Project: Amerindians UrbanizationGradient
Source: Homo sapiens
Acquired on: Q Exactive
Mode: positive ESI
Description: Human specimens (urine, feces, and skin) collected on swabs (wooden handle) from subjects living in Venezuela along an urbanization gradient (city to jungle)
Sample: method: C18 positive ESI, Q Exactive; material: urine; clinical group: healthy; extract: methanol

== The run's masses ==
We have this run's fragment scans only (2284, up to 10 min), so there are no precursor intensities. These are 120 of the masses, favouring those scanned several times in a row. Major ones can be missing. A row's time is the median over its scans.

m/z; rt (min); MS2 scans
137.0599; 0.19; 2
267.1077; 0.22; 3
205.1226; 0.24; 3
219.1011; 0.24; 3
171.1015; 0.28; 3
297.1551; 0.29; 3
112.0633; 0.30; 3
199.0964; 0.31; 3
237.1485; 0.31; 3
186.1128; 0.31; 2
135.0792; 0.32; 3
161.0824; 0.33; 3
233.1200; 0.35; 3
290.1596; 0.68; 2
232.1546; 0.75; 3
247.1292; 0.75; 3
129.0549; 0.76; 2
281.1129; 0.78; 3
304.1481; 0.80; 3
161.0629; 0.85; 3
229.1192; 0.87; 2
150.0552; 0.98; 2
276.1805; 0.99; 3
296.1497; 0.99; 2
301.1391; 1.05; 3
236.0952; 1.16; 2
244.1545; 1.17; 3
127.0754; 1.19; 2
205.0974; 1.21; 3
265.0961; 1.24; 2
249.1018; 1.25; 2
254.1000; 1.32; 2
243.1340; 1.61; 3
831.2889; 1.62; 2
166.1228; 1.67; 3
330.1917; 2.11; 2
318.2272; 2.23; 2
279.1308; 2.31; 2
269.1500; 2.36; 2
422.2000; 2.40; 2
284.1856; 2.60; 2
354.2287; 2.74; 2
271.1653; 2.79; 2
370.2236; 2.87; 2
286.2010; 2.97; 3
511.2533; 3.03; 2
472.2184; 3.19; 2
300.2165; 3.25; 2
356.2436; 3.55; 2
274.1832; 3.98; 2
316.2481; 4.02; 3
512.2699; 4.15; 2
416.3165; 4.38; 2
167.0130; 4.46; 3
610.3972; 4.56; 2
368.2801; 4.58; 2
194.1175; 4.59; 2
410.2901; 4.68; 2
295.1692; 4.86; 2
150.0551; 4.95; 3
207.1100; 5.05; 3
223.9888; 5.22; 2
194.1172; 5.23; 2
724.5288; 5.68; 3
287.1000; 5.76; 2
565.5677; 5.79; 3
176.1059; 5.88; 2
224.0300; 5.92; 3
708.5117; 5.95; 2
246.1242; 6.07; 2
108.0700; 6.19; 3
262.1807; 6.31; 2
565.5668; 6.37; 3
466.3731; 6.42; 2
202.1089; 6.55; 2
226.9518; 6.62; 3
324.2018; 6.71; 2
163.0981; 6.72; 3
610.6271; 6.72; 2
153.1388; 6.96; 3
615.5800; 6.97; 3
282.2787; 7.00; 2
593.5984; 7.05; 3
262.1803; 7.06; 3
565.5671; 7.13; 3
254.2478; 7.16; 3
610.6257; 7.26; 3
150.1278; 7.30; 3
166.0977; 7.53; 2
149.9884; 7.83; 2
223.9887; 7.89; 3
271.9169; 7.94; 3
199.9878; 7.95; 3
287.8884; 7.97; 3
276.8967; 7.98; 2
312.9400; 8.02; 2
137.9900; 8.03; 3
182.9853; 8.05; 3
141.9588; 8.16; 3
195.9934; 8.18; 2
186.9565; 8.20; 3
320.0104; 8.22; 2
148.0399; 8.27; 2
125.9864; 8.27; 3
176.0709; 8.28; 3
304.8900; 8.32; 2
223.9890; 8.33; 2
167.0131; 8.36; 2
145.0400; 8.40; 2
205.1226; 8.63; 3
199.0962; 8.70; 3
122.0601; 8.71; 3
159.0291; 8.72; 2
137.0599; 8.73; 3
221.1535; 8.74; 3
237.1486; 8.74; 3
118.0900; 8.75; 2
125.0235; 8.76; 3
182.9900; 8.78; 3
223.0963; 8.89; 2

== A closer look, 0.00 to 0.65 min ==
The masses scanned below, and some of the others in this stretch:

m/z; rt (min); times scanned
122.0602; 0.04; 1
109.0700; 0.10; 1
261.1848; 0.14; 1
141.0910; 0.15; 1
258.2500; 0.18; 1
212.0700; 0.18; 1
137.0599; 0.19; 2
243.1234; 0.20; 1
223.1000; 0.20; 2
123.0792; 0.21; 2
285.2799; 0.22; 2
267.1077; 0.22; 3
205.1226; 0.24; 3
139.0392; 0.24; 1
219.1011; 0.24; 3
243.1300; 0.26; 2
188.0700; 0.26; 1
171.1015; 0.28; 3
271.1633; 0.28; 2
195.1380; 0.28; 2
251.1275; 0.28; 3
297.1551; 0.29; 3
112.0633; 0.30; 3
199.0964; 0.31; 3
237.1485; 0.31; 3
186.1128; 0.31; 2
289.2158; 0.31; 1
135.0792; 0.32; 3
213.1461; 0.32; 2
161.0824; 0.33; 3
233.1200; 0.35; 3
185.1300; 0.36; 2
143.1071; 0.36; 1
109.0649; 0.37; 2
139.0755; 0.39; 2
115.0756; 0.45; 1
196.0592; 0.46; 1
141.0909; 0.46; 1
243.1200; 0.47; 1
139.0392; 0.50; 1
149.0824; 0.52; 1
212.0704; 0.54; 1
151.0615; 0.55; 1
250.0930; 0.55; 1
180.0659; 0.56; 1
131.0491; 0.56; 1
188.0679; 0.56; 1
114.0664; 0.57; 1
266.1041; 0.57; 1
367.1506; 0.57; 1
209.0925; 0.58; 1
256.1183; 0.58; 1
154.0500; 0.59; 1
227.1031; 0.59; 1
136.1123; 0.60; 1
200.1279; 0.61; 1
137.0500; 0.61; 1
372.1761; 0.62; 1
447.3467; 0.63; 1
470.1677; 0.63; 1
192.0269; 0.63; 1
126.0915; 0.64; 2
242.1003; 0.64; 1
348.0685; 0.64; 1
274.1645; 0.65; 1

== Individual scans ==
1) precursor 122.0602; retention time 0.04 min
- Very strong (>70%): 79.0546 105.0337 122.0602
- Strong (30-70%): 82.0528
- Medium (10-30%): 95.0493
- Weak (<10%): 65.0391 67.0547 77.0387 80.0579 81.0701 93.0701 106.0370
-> Composition C7H8NO+; not identified further. Confidence 1.00.
Annotated peaks:
  79.0546: C6H7+ (HNCO lost)
  95.0493: C6H7O+ (HCN lost)
  105.0337: C7H5O+ (NH3 lost)
  122.0602: C7H8NO+ (precursor)

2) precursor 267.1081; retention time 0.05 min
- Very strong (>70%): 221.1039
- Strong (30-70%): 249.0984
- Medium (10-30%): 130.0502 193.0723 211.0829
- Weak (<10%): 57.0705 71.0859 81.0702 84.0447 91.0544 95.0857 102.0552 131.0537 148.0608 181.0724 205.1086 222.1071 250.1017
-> Level 3: C11H14N4O4 | [M+H]+ | 1-(3-carboxypropyl)-3,7-dimethylxanthine or isomer | Cn1cnc2c1c(=O)n(CCCC(=O)O)c(=O)n2C. Class: Organoheterocyclic compounds / Imidazopyrimidines.
Annotated peaks:
  181.0724: C7H9N4O2+ (C4H6O2 lost)
  193.0723: C8H9N4O2+ (C3H6O2 lost)
  205.1086: C10H13N4O+ (CH2O3 lost)
  211.0829: C8H11N4O3+ (C3H4O lost)
  221.1039: C10H13N4O2+ (CH2O2 lost)
  249.0984: C11H13N4O3+ (H2O lost)

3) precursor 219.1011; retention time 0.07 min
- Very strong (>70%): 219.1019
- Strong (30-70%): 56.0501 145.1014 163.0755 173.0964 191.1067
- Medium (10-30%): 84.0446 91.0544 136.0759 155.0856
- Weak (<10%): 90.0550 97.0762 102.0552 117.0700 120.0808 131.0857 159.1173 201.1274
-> Composition C13H15O3+; not identified further. Confidence 0.92.
Annotated peaks:
  91.0544: C7H7+
  117.0700: C9H9+
  131.0857: C10H11+ (C3H4O3 lost)
  145.1014: C11H13+ (C2H2O3 lost)
  155.0856: C12H11+ (CH2O2 + H2O lost)
  163.0755: C10H11O2+ (C3H4O lost)
  173.0964: C12H13O+ (CH2O2 lost)
  191.1067: C12H15O2+ (CO lost)
  219.1019: C13H15O3+ (precursor)

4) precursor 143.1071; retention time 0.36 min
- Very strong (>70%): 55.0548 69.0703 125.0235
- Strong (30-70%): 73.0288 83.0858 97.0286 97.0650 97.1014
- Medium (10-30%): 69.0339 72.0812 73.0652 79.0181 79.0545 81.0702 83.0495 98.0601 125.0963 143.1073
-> Likely formula C8H14O2 ([M+H]+, ion C8H15O2+). Confidence 0.79.
Annotated peaks:
  55.0548: C4H7+ (C4H8O2 lost)
  69.0339: C4H5O+ (C4H10O lost)
  69.0703: C5H9+ (C3H6O2 lost)
  73.0288: C3H5O2+ (C5H10 lost)
  73.0652: C4H9O+ (C4H6O lost)
  79.0545: C6H7+
  81.0702: C6H9+ (C2H6O2 lost)
  83.0495: C5H7O+ (C3H8O lost)
  83.0858: C6H11+ (C2H4O2 lost)
  97.0650: C6H9O+ (C2H6O lost)
  97.1014: C7H13+ (CH2O2 lost)
  125.0963: C8H13O+ (H2O lost)
  143.1073: C8H15O2+ (precursor)

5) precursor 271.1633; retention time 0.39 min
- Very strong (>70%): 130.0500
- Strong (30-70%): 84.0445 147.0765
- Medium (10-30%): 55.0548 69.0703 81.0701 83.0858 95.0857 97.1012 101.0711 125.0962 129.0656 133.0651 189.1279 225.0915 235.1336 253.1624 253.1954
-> Fragments with one fitting formula: 147.0765 C5H11N2O3+, 129.0656 C5H9N2O2+, 101.0711 C4H9N2O+, 97.1012 C7H13+, 83.0858 C6H11+, 69.0703 C5H9+, 55.0548 C4H7+. No confident formula. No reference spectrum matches.

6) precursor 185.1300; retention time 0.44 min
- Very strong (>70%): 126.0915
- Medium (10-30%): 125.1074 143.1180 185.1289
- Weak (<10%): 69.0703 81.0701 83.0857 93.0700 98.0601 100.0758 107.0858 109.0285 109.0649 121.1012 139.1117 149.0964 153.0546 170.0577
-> Fragments with one fitting formula: 143.1180 C7H15N2O+, 126.0915 C7H12NO+, 125.1074 C7H13N2+, 121.1012 C9H13+, 107.0858 C8H11+, 100.0758 C5H10NO+, 93.0700 C7H9+, 83.0857 C6H11+, 69.0703 C5H9+. No confident formula. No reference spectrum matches.

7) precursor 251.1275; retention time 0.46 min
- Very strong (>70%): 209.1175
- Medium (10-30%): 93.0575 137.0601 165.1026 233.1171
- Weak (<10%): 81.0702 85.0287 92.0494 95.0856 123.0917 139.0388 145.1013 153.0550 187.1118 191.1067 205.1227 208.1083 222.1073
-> Probably not a sample metabolite as such: magnesium adduct ion, MgC14H17N3+. Confidence 0.52.

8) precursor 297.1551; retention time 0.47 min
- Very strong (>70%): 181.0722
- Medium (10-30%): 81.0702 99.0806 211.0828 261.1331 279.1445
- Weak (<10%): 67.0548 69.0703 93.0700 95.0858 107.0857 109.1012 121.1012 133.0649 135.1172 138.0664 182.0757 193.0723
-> Likely formula C13H20N4O4 ([M+H]+, ion C13H21N4O4+). Confidence 0.80. Likely class: Imidazopyrimidines.
Candidates for C13H20N4O4 [M+H]+, with the chance of each:
  1-(5,6-dihydroxyhexyl)-3,7-dimethylpurine-2,6-dione, Cn1cnc2c1c(=O)n(CCCCC(O)CO)c(=O)n2C: 0.14
  1-(4,5-dihydroxyhexyl)-3,7-dimethylpurine-2,6-dione, CC(O)C(O)CCCn1c(=O)c2c(ncn2C)n(C)c1=O: 0.05
  none of these: 0.81
Annotated peaks:
  67.0548: C5H7+
  81.0702: C6H9+
  95.0858: C7H11+
  99.0806: C6H11O+
  121.1012: C9H13+
  181.0722: C7H9N4O2+
  193.0723: C8H9N4O2+
  211.0828: C8H11N4O3+ (C5H10O lost)
  279.1445: C13H19N4O3+ (H2O lost)

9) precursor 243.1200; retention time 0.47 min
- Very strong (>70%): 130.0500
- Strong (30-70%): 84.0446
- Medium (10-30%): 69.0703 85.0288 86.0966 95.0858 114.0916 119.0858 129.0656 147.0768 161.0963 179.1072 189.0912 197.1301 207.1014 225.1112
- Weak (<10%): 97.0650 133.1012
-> Fragments with one fitting formula: 133.1012 C10H13+, 119.0858 C9H11+, 114.0916 C6H12NO+, 86.0966 C5H12N+, 84.0446 C4H6NO+, 69.0703 C5H9+. No confident formula. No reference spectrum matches.

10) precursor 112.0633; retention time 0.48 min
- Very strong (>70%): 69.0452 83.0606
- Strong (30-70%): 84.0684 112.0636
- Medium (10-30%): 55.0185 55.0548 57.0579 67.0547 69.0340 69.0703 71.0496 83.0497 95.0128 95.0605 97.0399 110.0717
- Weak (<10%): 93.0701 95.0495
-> Neutral losses: CO to 84.0684. Fragments with one fitting formula: 97.0399 C4H5N2O+, 95.0605 C5H7N2+, 83.0606 C4H7N2+, 83.0497 C5H7O+, 71.0496 C4H7O+, 69.0452 C3H5N2+, 69.0340 C4H5O+, 67.0547 C5H7+, 55.0548 C4H7+, 55.0185 C3H3O+. No confident formula. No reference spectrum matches.

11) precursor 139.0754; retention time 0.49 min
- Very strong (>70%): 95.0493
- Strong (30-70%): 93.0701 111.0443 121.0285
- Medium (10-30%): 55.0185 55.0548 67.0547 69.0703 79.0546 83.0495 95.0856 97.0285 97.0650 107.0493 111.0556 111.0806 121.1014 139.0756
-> Likely formula C8H10O2 ([M+H]+, ion C8H11O2+). Confidence 0.89.
Annotated peaks:
  55.0185: C3H3O+ (C5H8O lost)
  55.0548: C4H7+ (C4H4O2 lost)
  67.0547: C5H7+ (C3H4O2 lost)
  69.0703: C5H9+ (C3H2O2 lost)
  79.0546: C6H7+ (C2H4O2 lost)
  83.0495: C5H7O+ (C3H4O lost)
  93.0701: C7H9+ (CH2O2 lost)
  95.0493: C6H7O+ (C2H4O lost)
  95.0856: C7H11+ (CO2 lost)
  97.0285: C5H5O2+ (C3H6 lost)
  97.0650: C6H9O+ (C2H2O lost)
  107.0493: C7H7O+ (CH4O lost)
  111.0443: C6H7O2+ (C2H4 lost)
  111.0806: C7H11O+ (CO lost)
  139.0756: C8H11O2+ (precursor)

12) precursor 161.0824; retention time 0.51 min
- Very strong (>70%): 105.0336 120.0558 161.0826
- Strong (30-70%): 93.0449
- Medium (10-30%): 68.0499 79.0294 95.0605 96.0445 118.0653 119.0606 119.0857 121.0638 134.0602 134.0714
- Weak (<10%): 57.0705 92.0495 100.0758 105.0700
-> Ion formula probably C8H9N4+. Confidence 0.78.
Annotated peaks:
  68.0499: C4H6N+ (C4H3N3 lost)
  79.0294: C4H3N2+ (C4H6N2 lost)
  92.0495: C6H6N+ (C2H3N3 lost)
  93.0449: C5H5N2+ (C3H4N2 lost)
  95.0605: C5H7N2+ (C3H2N2 lost)
  119.0606: C7H7N2+ (CH2N2 lost)
  120.0558: C6H6N3+ (C2H3N lost)
  121.0638: C6H7N3+•
  134.0714: C7H8N3+ (HCN lost)
  161.0826: C8H9N4+ (precursor)

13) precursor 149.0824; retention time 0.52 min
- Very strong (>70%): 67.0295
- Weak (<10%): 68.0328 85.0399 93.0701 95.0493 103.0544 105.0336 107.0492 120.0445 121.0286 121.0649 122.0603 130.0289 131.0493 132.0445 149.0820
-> Fragments with one fitting formula: 121.0649 C8H9O+, 67.0295 C3H3N2+. Tentative formulas, best first: C7H9N4+ 0.40. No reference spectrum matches.

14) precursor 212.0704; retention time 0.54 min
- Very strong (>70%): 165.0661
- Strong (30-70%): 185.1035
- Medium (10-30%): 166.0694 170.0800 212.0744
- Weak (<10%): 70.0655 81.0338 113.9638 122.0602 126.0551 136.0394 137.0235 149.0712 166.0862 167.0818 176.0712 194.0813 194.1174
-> Ion formula probably C13H10NO2+. This scan alone may not settle the call. Some main peaks are unassigned, so the spectrum may be mixed.

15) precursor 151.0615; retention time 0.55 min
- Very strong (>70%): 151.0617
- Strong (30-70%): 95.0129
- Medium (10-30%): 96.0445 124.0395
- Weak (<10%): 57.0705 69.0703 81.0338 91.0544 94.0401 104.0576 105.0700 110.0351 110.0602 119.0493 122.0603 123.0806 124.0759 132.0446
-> Composition C6H7N4O+; not identified further. This scan alone may not settle the call.

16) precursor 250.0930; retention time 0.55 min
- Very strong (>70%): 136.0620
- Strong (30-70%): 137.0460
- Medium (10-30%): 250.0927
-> Likely formula C10H11N5O3 ([M+H]+, ion C10H12N5O3+). Confidence 0.87.
Candidates for C10H11N5O3 [M+H]+, with the chance of each:
  Nc1ncnc2c1ncn2C1OC(CO)C2OC21: 0.11
  Nc1ncnc2c1ncn2C1C=C(O)C(CO)O1 (in silico): 0.07
  Nc1ncnc2c1ncn2C1OC(CO)=CC1O: 0.06
  2-(6-aminopurin-9-yl)-5-methylideneoxolane-3,4-diol, C=C1OC(n2cnc3c(N)ncnc32)C(O)C1O: 0.03
  none of these: 0.73
Annotated peaks:
  136.0620: C5H6N5+
  137.0460: C5H5N4O+
  250.0927: C10H12N5O3+ (precursor)

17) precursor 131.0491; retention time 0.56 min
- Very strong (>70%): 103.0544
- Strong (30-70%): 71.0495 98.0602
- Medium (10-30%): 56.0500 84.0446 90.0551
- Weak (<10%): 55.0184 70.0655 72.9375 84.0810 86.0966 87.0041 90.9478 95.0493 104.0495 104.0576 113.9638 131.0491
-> Composition C9H7O+; not identified further.

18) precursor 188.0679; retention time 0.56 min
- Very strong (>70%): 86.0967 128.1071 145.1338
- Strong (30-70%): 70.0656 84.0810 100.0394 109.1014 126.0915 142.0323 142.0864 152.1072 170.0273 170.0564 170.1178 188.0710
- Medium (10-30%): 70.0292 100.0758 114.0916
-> Ion formula probably C9H11NNaO2+. Another ion of the same compound would help confirm this. Some main peaks are unassigned, so the spectrum may be mixed.

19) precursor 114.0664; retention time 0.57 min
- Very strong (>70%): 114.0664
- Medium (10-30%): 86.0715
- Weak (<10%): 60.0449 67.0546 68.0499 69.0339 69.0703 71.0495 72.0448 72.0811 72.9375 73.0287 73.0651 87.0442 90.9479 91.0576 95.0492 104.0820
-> Likely formula C4H7N3O ([M+H]+, ion C4H8N3O+).

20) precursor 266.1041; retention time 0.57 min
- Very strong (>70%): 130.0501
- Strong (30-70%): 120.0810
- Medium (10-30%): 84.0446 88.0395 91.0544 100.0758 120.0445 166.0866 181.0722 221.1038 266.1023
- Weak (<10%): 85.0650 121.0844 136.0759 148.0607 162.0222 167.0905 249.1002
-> Likely formula C13H15NO5 ([M+H]+, ion C13H16NO5+). Confidence 0.71.
Annotated peaks:
  84.0446: C4H6NO+
  85.0650: C5H9O+
  88.0395: C3H6NO2+
  91.0544: C7H7+
  100.0758: C5H10NO+
  120.0445: C7H6NO+
  120.0810: C8H10N+
  130.0501: C5H8NO3+
  136.0759: C8H10NO+
  148.0607: C5H10NO4+
  166.0866: C9H12NO2+
  266.1023: C13H16NO5+ (precursor)

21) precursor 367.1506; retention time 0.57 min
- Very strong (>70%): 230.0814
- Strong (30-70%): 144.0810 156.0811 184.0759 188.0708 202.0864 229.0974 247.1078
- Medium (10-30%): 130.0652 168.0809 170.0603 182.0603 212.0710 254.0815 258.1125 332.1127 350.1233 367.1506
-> Formula only (level 4): C17H22N2O7, [M+H]+.
Annotated peaks:
  130.0652: C9H8N+
  144.0810: C10H10N+
  156.0811: C11H10N+
  168.0809: C12H10N+
  170.0603: C11H8NO+
  182.0603: C12H8NO+
  184.0759: C12H10NO+
  188.0708: C11H10NO2+
  202.0864: C12H12NO2+
  229.0974: C13H13N2O2+
  230.0814: C13H12NO3+
  247.1078: C13H15N2O3+
  254.0815: C15H12NO3+
  258.1125: C15H16NO3+
  332.1127: C17H18NO6+ (H2O + NH3 lost)
  350.1233: C17H20NO7+ (NH3 lost)
  367.1506: C17H23N2O7+ (precursor)

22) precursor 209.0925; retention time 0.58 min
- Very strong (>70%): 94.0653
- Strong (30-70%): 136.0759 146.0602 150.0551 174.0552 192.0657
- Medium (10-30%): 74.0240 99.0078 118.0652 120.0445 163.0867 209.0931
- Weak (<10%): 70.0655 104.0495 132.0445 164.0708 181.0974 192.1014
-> C10H12N2O3, seen as [M+H]+. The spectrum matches Kynurenine, Nc1ccccc1C(=O)CC(N)C(=O)O (MSI level 2). Compound class: Organooxygen compounds.
Annotated peaks:
  74.0240: C2H4NO2+
  94.0653: C6H8N+ (piece *c1ccccc1N)
  99.0078: C4H3O3+
  104.0495: C7H6N+
  118.0652: C8H8N+ (C2H5NO3 lost)
  120.0445: C7H6NO+ (piece *C(=O)c1ccccc1N)
  132.0445: C8H6NO+ (C2H7NO2 lost)
  136.0759: C8H10NO+ (piece *CC(=O)c1ccccc1N)
  146.0602: C9H8NO+ (CH5NO2 lost)
  150.0551: C8H8NO2+ (C2H5NO lost)
  163.0867: C9H11N2O+ (CH2O2 lost)
  164.0708: C9H10NO2+ (CH3NO lost)
  174.0552: C10H8NO2+ (H2O + NH3 lost)
  192.0657: C10H10NO3+ (NH3 lost)
  209.0931: C10H13N2O3+ (precursor)

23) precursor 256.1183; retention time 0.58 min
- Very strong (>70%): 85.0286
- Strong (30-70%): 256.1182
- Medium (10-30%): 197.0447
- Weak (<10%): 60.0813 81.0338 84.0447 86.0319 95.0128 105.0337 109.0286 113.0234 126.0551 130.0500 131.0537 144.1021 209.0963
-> Composition C12H18NO5+; not identified further. Confidence 0.97.
Annotated peaks:
  60.0813: C3H10N+
  84.0447: C4H6NO+
  85.0286: C4H5O2+
  109.0286: C6H5O2+
  130.0500: C5H8NO3+
  197.0447: C9H9O5+ (C3H9N lost)
  256.1182: C12H18NO5+ (precursor)

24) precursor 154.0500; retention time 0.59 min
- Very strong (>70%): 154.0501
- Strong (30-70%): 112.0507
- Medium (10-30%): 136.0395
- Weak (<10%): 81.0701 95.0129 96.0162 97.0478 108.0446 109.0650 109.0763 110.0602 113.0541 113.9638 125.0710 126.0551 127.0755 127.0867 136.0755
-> Likely formula C7H7NO3 ([M+H]+, ion C7H8NO3+).

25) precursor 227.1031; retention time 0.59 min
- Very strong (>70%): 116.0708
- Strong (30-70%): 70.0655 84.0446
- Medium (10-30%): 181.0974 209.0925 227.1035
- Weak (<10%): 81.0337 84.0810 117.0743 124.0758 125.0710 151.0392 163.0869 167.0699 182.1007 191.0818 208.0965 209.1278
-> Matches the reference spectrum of PyroGlu-Pro. Formula C10H14N2O4, ion [M+H]+, structure O=C1CCC(C(=O)N2CCCC2C(=O)O)N1.
Annotated peaks:
  70.0655: C4H8N+ pyrrolinium (proline/pyrrolidine immonium)
  84.0446: C4H6NO+ (piece *C1CCC(=O)N1)
  84.0810: C5H10N+
  116.0708: C5H10NO2+
  125.0710: C6H9N2O+
  181.0974: C9H13N2O2+ (CH2O2 lost)
  209.0925: C10H13N2O3+ (H2O lost)
  227.1035: C10H15N2O4+ (precursor)

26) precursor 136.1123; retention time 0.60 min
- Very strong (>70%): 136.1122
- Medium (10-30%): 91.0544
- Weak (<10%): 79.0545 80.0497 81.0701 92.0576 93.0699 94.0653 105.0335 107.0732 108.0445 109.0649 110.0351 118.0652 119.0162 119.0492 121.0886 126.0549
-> Composition C9H14N+; not identified further. Confidence 1.00.
Annotated peaks:
  79.0545: C6H7+ (C3H7N lost)
  80.0497: C5H6N+ (C4H8 lost)
  81.0701: C6H9+ (C3H5N lost)
  91.0544: C7H7+ (C2H7N lost)
  93.0699: C7H9+ (C2H5N lost)
  94.0653: C6H8N+ (C3H6 lost)
  107.0732: C7H9N+•
  136.1122: C9H14N+ (precursor)

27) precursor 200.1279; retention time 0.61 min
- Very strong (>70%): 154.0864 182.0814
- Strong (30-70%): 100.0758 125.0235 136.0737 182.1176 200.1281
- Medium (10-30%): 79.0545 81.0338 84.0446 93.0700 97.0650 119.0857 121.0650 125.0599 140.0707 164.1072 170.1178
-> Ion formula probably C10H18NO3+. Confidence 0.70.
Annotated peaks:
  79.0545: C6H7+
  81.0338: C5H5O+
  84.0446: C4H6NO+
  93.0700: C7H9+
  97.0650: C6H9O+
  100.0758: C5H10NO+
  119.0857: C9H11+
  121.0650: C8H9O+
  125.0599: C7H9O2+ (C3H9NO lost)
  140.0707: C7H10NO2+ (C3H8O lost)
  154.0864: C8H12NO2+ (C2H6O lost)
  164.1072: C10H14NO+ (2 H2O lost)
  170.1178: C9H16NO2+ (CH2O lost)
  182.1176: C10H16NO2+ (H2O lost)
  200.1281: C10H18NO3+ (precursor)

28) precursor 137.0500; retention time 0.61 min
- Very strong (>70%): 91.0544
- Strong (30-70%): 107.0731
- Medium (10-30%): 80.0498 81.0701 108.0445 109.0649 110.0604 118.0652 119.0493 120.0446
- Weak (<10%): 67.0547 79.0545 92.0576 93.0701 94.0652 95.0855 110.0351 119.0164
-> No confident formula. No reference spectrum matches.

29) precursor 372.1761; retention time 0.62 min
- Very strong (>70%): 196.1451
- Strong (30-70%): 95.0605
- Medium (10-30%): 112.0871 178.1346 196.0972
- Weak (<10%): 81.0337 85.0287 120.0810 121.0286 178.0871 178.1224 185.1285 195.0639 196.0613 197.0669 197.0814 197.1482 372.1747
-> Neutral losses: C6H8O6 to 196.1451. Fragments with one fitting formula: 112.0871 C5H10N3+, 95.0605 C5H7N2+. Tentative formulas, best first: C16H26N3O7+ 0.12. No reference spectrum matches.

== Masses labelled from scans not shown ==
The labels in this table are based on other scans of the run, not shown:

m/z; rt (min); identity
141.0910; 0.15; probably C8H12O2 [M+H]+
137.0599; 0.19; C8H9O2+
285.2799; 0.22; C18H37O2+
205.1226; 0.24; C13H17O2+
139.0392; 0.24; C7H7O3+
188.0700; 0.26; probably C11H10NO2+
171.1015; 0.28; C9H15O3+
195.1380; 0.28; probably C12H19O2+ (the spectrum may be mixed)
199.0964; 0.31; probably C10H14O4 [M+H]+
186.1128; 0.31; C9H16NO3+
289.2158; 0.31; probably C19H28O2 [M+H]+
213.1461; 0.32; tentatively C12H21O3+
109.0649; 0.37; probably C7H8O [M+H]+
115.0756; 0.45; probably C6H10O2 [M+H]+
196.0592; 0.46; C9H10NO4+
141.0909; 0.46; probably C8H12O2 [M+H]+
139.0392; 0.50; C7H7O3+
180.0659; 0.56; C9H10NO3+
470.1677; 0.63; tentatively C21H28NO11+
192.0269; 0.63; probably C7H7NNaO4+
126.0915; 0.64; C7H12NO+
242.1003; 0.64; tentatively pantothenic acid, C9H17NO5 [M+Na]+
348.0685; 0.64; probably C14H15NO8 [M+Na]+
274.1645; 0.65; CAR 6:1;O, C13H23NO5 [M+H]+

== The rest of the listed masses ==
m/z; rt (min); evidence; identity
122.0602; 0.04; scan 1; C7H8NO+
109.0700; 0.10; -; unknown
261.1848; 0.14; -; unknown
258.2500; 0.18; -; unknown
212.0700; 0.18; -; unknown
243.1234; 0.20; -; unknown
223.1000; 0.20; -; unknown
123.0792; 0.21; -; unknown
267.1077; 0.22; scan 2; tentatively 1-(3-carboxypropyl)-3,7-dimethylxanthine or an isomer, C11H14N4O4 [M+H]+
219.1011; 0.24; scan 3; C13H15O3+
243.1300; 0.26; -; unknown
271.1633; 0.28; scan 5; unknown
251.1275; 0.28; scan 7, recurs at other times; probably a magnesium adduct ion (perhaps background, or a peak's tail)
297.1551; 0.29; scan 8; probably C13H20N4O4 [M+H]+
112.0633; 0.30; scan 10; unknown
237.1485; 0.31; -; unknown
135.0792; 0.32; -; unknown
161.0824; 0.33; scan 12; tentatively C8H9N4+
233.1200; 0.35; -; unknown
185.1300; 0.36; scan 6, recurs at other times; unknown (perhaps background, or a peak's tail)
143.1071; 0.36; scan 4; probably C8H14O2 [M+H]+
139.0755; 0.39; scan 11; probably C8H10O2 [M+H]+
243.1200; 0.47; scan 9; unknown
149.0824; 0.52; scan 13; unknown
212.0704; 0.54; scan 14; tentatively C13H10NO2+ (the spectrum may be mixed)
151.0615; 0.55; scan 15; probably C6H7N4O+
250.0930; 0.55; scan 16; probably C10H11N5O3 [M+H]+
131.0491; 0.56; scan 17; probably C9H7O+
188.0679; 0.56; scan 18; tentatively C9H11NNaO2+ (the spectrum may be mixed)
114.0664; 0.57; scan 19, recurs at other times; probably C4H7N3O [M+H]+ (perhaps background, or a peak's tail)
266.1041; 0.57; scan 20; probably C13H15NO5 [M+H]+
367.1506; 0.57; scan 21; probably C17H22N2O7 [M+H]+
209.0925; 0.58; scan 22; putatively Kynurenine, C10H12N2O3 [M+H]+
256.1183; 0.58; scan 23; C12H18NO5+
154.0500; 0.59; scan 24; probably C7H7NO3 [M+H]+
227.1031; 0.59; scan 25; putatively PyroGlu-Pro, C10H14N2O4 [M+H]+
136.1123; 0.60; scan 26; C9H14N+
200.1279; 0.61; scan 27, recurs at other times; tentatively C10H18NO3+ (perhaps background, or a peak's tail)
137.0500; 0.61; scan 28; unknown
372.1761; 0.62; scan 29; unknown
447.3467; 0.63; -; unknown